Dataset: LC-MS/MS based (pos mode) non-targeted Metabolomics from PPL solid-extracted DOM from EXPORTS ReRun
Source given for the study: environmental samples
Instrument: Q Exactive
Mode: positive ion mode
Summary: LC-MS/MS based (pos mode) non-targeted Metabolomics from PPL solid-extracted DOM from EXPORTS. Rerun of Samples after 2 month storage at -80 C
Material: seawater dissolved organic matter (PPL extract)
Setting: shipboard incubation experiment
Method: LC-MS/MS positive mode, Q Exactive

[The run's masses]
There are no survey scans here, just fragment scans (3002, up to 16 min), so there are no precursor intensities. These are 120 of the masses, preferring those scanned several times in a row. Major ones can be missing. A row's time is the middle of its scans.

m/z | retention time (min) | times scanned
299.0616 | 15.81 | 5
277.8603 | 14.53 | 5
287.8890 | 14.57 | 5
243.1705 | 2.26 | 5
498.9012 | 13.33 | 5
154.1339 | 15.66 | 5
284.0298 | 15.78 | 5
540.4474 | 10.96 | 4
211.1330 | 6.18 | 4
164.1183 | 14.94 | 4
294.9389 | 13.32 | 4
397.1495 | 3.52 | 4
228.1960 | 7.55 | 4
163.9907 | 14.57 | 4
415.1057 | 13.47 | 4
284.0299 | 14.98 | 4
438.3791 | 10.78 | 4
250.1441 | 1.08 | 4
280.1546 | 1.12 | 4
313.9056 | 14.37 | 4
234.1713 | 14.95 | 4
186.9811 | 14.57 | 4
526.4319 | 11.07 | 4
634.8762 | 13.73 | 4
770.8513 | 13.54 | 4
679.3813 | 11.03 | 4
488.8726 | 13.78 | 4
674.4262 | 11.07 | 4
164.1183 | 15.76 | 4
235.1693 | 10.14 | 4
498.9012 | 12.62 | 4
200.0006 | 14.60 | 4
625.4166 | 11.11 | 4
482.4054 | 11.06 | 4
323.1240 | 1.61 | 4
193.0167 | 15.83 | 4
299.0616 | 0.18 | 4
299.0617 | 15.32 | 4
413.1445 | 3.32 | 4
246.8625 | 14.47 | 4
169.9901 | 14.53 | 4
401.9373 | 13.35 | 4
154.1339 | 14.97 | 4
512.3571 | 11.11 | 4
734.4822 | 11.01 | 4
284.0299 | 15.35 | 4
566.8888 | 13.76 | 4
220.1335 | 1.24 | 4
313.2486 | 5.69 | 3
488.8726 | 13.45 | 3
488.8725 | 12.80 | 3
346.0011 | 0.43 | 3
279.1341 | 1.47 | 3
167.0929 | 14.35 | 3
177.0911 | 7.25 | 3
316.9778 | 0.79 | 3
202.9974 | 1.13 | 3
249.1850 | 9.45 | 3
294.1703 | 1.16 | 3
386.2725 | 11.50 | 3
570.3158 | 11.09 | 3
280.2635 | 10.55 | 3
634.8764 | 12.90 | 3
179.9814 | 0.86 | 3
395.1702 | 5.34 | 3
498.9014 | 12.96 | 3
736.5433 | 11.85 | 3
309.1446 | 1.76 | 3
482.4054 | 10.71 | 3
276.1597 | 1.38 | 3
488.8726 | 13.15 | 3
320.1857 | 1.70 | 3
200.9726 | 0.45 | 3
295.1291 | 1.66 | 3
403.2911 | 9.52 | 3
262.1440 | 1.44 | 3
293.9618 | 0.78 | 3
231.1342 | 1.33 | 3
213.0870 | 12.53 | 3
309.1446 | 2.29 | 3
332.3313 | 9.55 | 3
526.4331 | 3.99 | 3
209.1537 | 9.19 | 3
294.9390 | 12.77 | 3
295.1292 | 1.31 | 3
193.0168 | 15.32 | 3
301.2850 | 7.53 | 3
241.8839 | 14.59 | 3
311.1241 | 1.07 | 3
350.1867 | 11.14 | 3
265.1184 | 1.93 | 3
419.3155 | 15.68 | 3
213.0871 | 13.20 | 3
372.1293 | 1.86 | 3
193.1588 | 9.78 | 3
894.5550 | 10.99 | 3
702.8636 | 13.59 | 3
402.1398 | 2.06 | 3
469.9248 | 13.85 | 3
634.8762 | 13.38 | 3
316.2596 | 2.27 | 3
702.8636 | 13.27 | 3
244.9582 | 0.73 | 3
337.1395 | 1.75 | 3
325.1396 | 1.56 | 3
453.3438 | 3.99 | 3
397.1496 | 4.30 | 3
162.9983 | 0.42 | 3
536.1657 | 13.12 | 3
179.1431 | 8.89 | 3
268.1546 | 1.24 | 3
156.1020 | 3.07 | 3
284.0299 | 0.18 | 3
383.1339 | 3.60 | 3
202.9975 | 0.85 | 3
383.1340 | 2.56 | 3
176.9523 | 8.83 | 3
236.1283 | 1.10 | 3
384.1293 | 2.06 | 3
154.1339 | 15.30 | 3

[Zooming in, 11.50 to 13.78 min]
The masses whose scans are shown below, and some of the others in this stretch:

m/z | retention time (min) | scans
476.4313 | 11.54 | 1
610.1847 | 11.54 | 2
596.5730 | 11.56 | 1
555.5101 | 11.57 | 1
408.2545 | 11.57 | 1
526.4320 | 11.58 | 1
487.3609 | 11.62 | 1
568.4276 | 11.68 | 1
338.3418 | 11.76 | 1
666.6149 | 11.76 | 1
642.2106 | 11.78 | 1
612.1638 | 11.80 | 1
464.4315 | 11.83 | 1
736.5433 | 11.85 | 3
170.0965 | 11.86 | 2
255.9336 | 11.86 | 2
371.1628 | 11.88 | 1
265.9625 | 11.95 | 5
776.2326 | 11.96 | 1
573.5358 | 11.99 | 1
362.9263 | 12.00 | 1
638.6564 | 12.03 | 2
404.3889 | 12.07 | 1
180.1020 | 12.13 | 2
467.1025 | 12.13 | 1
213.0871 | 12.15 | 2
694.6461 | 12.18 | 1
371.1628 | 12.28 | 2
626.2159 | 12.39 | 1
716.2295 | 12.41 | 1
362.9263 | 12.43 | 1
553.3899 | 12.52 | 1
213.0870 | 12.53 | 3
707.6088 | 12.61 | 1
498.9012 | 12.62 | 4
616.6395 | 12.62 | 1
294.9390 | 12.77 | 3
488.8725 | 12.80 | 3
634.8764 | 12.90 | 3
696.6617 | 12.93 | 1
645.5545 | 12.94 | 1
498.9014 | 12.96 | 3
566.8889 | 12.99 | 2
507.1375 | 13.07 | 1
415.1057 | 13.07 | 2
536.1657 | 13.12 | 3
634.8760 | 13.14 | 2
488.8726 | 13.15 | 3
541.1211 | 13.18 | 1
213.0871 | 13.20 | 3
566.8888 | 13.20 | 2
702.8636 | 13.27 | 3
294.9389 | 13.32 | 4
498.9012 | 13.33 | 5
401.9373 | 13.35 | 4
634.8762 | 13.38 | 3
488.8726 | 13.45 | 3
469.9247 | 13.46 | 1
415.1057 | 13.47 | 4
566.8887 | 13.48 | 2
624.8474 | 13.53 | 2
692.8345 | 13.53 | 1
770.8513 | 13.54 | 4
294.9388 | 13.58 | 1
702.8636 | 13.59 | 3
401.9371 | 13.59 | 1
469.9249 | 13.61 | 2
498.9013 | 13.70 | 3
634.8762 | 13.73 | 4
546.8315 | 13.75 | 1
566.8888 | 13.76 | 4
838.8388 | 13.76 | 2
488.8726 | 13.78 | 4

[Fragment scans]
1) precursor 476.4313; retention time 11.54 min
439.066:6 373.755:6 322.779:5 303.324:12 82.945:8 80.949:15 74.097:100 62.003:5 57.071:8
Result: Ion formula probably C27H58NO5+. A better scan would help confirm this.
Assigned peaks: 57.071 C4H9+

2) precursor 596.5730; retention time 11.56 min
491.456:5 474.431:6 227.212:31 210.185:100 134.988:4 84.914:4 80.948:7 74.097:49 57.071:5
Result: Fragments with one fitting formula: 74.097 C4H12N+. Formula candidates: C36H74N3O3+, score 0.19.

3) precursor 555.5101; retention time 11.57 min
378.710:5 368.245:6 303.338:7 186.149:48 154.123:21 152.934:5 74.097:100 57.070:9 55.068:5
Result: Fragments with one fitting formula: 74.097 C4H12N+, 57.070 C4H9+.

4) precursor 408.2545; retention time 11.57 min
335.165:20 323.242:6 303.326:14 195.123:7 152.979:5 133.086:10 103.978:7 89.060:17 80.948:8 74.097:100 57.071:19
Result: Fragments with one fitting formula: 89.060 C4H9O2+, 74.097 C4H12N+. Often a marker: 89.060 (polyethylene glycol unit); isomers are possible. Formula candidates: C26H34NO3+, score 0.18.

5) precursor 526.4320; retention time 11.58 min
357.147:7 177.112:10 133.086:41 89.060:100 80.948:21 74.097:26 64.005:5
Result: Ion formula probably C27H60NO8+. Class: Organooxygen compounds.

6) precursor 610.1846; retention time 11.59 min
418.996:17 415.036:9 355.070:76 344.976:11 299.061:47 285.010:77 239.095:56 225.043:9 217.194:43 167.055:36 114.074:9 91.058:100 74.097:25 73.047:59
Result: Reads as siloxane background ion.

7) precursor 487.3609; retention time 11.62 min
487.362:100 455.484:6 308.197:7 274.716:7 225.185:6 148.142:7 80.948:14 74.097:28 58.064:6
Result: Ion formula C25H52NaO7+; adduct and structure open. This ion alone may not settle the call.

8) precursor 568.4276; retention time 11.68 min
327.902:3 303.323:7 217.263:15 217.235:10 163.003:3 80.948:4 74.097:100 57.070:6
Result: Fragments with one fitting formula: 74.097 C4H12N+, 57.070 C4H9+.

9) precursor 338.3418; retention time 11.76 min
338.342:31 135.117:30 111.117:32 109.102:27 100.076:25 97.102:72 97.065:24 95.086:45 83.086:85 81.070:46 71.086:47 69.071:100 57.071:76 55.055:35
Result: C22H44NO+; most likely C22H43NO as [M+H]+. No structure assigned.
Assigned peaks: 338.342 precursor; 135.117 C10H15+; 111.117 C8H15+; 109.102 C8H13+; 100.076 C5H10NO+; 97.102 C7H13+; 97.065 C6H9O+; 95.086 C7H11+; 83.086 C6H11+; 81.070 C6H9+; 71.086 C5H11+; 69.071 C5H9+; 57.071 C4H9+; 55.055 C4H7+

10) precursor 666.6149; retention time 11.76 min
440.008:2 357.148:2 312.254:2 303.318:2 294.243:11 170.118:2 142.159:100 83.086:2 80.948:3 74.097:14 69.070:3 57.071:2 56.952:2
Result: Fragments with one fitting formula: 142.159 C9H20N+, 74.097 C4H12N+. Formula candidates: C40H80N3O4+, score 0.20.

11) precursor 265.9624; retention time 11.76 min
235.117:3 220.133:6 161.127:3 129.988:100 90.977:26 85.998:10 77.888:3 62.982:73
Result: Reads as inorganic or metal-containing ion.

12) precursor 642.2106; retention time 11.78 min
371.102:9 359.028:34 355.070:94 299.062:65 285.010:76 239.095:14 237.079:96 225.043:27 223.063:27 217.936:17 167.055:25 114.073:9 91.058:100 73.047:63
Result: Reads as siloxane background ion.

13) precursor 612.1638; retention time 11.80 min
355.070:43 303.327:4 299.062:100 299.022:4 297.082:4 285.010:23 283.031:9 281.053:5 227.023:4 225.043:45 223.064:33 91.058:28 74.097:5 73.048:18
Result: Reads as siloxane background ion.

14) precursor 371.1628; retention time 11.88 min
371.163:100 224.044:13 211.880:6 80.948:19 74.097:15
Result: Reads as siloxane background ion. A better scan would help confirm this.

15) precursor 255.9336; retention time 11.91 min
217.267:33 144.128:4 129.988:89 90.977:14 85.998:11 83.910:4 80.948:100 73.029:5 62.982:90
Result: Reads as inorganic or metal-containing ion.

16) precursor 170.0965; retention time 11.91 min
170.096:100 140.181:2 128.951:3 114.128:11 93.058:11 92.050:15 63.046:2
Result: Ion formula C12H12N+; adduct and structure open. A better scan would help confirm this.
Assigned peaks: 170.096 precursor; 93.058 C6H7N+•; 92.050 C6H6N+ (C6H6 lost)

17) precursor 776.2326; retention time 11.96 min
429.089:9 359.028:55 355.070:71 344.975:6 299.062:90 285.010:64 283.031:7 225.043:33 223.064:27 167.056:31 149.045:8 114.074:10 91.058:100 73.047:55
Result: Reads as siloxane background ion.

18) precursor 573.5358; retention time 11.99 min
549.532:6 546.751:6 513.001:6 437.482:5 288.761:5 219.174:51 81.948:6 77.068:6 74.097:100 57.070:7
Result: Fragments with one fitting formula: 74.097 C4H12N+, 57.070 C4H9+.

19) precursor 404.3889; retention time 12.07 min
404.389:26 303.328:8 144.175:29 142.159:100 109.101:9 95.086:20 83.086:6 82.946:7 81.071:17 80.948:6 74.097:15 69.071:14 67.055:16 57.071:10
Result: C27H50NO+; most likely C27H49NO as [M+H]+. No structure assigned.
Assigned peaks: 404.389 precursor; 144.175 C9H22N+; 142.159 C9H20N+; 109.101 C8H13+; 95.086 C7H11+; 83.086 C6H11+; 81.071 C6H9+; 74.097 C4H12N+; 69.071 C5H9+; 67.055 C5H7+; 57.071 C4H9+
Possible structures for C27H49NO [M+H]+ (probability): N-nonyloctadeca-9,12,15-trienamide, CCC=CCC=CCC=CCCCCCCCC(=O)NCCCCCCCCC, p=27%; amylamine-C22:3, CCC=CCC=CCC=CCCCCCCCCCCCC(=O)NCCCCC, p=4%; other, p=69%

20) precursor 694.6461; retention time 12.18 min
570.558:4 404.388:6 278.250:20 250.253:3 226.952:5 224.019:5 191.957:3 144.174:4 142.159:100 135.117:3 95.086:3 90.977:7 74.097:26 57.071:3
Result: Fragments with one fitting formula: 142.159 C9H20N+, 74.097 C4H12N+. Formula candidates: C42H84N3O4+, score 0.49.

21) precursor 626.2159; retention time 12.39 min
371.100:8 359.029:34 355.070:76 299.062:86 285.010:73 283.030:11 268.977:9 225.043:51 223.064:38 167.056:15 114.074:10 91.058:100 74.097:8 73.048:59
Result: Reads as siloxane background ion.

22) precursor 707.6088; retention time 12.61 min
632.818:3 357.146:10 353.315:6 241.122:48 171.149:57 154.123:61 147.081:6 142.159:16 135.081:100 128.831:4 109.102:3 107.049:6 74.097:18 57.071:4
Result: Fragments with one fitting formula: 171.149 C9H19N2O+, 154.123 C9H16NO+, 135.081 C9H11O+, 107.049 C7H7O+.

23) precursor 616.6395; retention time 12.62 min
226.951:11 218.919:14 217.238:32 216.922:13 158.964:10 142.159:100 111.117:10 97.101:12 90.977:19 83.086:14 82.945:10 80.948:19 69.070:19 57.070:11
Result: Ion formula probably C42H82NO+.
Assigned peaks: 142.159 C9H20N+; 111.117 C8H15+; 97.101 C7H13+; 83.086 C6H11+; 69.070 C5H9+; 57.070 C4H9+

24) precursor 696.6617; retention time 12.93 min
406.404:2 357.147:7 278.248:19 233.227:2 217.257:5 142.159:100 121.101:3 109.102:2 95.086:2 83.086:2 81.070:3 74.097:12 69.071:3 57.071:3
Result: Fragments with one fitting formula: 142.159 C9H20N+, 74.097 C4H12N+.

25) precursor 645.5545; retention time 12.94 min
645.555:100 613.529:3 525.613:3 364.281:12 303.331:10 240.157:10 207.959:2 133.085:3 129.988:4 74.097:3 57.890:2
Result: Mass differences fit CH4O to 613.529. Fragments with one fitting formula: 74.097 C4H12N+.

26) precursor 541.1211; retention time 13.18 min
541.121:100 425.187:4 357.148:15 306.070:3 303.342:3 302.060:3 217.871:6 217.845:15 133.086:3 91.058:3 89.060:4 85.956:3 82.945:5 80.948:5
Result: Fragments with one fitting formula: 133.086 C6H13O3+, 89.060 C4H9O2+. Often a marker: 133.086 (polyethylene glycol unit), 89.060 (polyethylene glycol unit); isomers are possible.

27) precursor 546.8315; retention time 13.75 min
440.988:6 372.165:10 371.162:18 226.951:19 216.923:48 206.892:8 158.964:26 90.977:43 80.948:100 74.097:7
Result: Reads as inorganic or metal-containing ion.

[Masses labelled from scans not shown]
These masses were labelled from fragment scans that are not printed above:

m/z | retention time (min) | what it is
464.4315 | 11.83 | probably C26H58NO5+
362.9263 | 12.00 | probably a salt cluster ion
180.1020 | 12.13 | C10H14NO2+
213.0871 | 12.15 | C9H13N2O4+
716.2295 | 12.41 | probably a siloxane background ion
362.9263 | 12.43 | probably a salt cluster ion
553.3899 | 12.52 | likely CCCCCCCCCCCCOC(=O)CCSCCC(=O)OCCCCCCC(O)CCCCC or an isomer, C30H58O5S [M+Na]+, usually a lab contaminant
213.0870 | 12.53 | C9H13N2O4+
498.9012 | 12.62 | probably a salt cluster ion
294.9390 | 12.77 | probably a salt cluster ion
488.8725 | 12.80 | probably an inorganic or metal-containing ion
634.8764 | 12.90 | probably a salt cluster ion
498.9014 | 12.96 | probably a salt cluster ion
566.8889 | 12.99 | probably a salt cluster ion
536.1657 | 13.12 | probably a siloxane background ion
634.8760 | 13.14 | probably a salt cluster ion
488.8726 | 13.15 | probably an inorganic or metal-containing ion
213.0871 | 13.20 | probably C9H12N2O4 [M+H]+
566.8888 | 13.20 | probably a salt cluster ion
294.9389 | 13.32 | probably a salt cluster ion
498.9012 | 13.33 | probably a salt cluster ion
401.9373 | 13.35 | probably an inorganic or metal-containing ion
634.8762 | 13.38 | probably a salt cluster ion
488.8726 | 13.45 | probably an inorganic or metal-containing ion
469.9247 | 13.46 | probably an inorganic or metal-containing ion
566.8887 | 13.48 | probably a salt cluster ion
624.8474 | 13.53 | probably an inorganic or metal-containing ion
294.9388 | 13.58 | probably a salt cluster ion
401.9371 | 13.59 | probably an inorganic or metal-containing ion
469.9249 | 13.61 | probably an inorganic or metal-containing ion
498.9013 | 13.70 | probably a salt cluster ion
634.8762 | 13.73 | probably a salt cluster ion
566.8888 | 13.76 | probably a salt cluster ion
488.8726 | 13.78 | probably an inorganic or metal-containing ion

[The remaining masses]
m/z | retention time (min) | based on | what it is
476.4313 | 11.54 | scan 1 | tentatively C27H58NO5+
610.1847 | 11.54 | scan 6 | probably a siloxane background ion
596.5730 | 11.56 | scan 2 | unknown
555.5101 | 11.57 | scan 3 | unknown
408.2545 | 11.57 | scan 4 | unknown
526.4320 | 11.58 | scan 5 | tentatively C27H60NO8+, in a PEG-type series, so probably a contaminant
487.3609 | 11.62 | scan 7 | probably C25H52NaO7+
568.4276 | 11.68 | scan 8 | unknown
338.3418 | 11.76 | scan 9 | probably C22H43NO [M+H]+
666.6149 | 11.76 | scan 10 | unknown
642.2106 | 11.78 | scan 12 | probably a siloxane background ion
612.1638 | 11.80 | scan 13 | probably a siloxane background ion
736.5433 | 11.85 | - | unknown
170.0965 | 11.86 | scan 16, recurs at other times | probably C12H12N+ (perhaps background, or a peak's tail)
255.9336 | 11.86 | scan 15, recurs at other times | probably an inorganic or metal-containing ion (perhaps background, or a peak's tail)
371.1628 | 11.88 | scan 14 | probably a siloxane background ion
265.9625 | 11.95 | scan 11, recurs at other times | probably an inorganic or metal-containing ion (perhaps background, or a peak's tail)
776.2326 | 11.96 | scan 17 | probably a siloxane background ion
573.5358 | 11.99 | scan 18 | unknown
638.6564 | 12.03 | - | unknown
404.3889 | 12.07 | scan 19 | probably C27H49NO [M+H]+
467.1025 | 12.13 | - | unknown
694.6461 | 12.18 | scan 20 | unknown
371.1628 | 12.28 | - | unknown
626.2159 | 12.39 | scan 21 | probably a siloxane background ion
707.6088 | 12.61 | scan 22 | unknown
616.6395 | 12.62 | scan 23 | tentatively C42H82NO+
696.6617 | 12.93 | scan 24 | unknown
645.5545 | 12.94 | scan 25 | unknown
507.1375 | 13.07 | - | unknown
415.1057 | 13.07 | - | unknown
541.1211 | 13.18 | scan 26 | unknown
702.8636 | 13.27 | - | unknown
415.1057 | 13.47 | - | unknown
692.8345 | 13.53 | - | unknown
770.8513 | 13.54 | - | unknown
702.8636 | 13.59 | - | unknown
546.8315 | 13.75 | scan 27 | probably an inorganic or metal-containing ion
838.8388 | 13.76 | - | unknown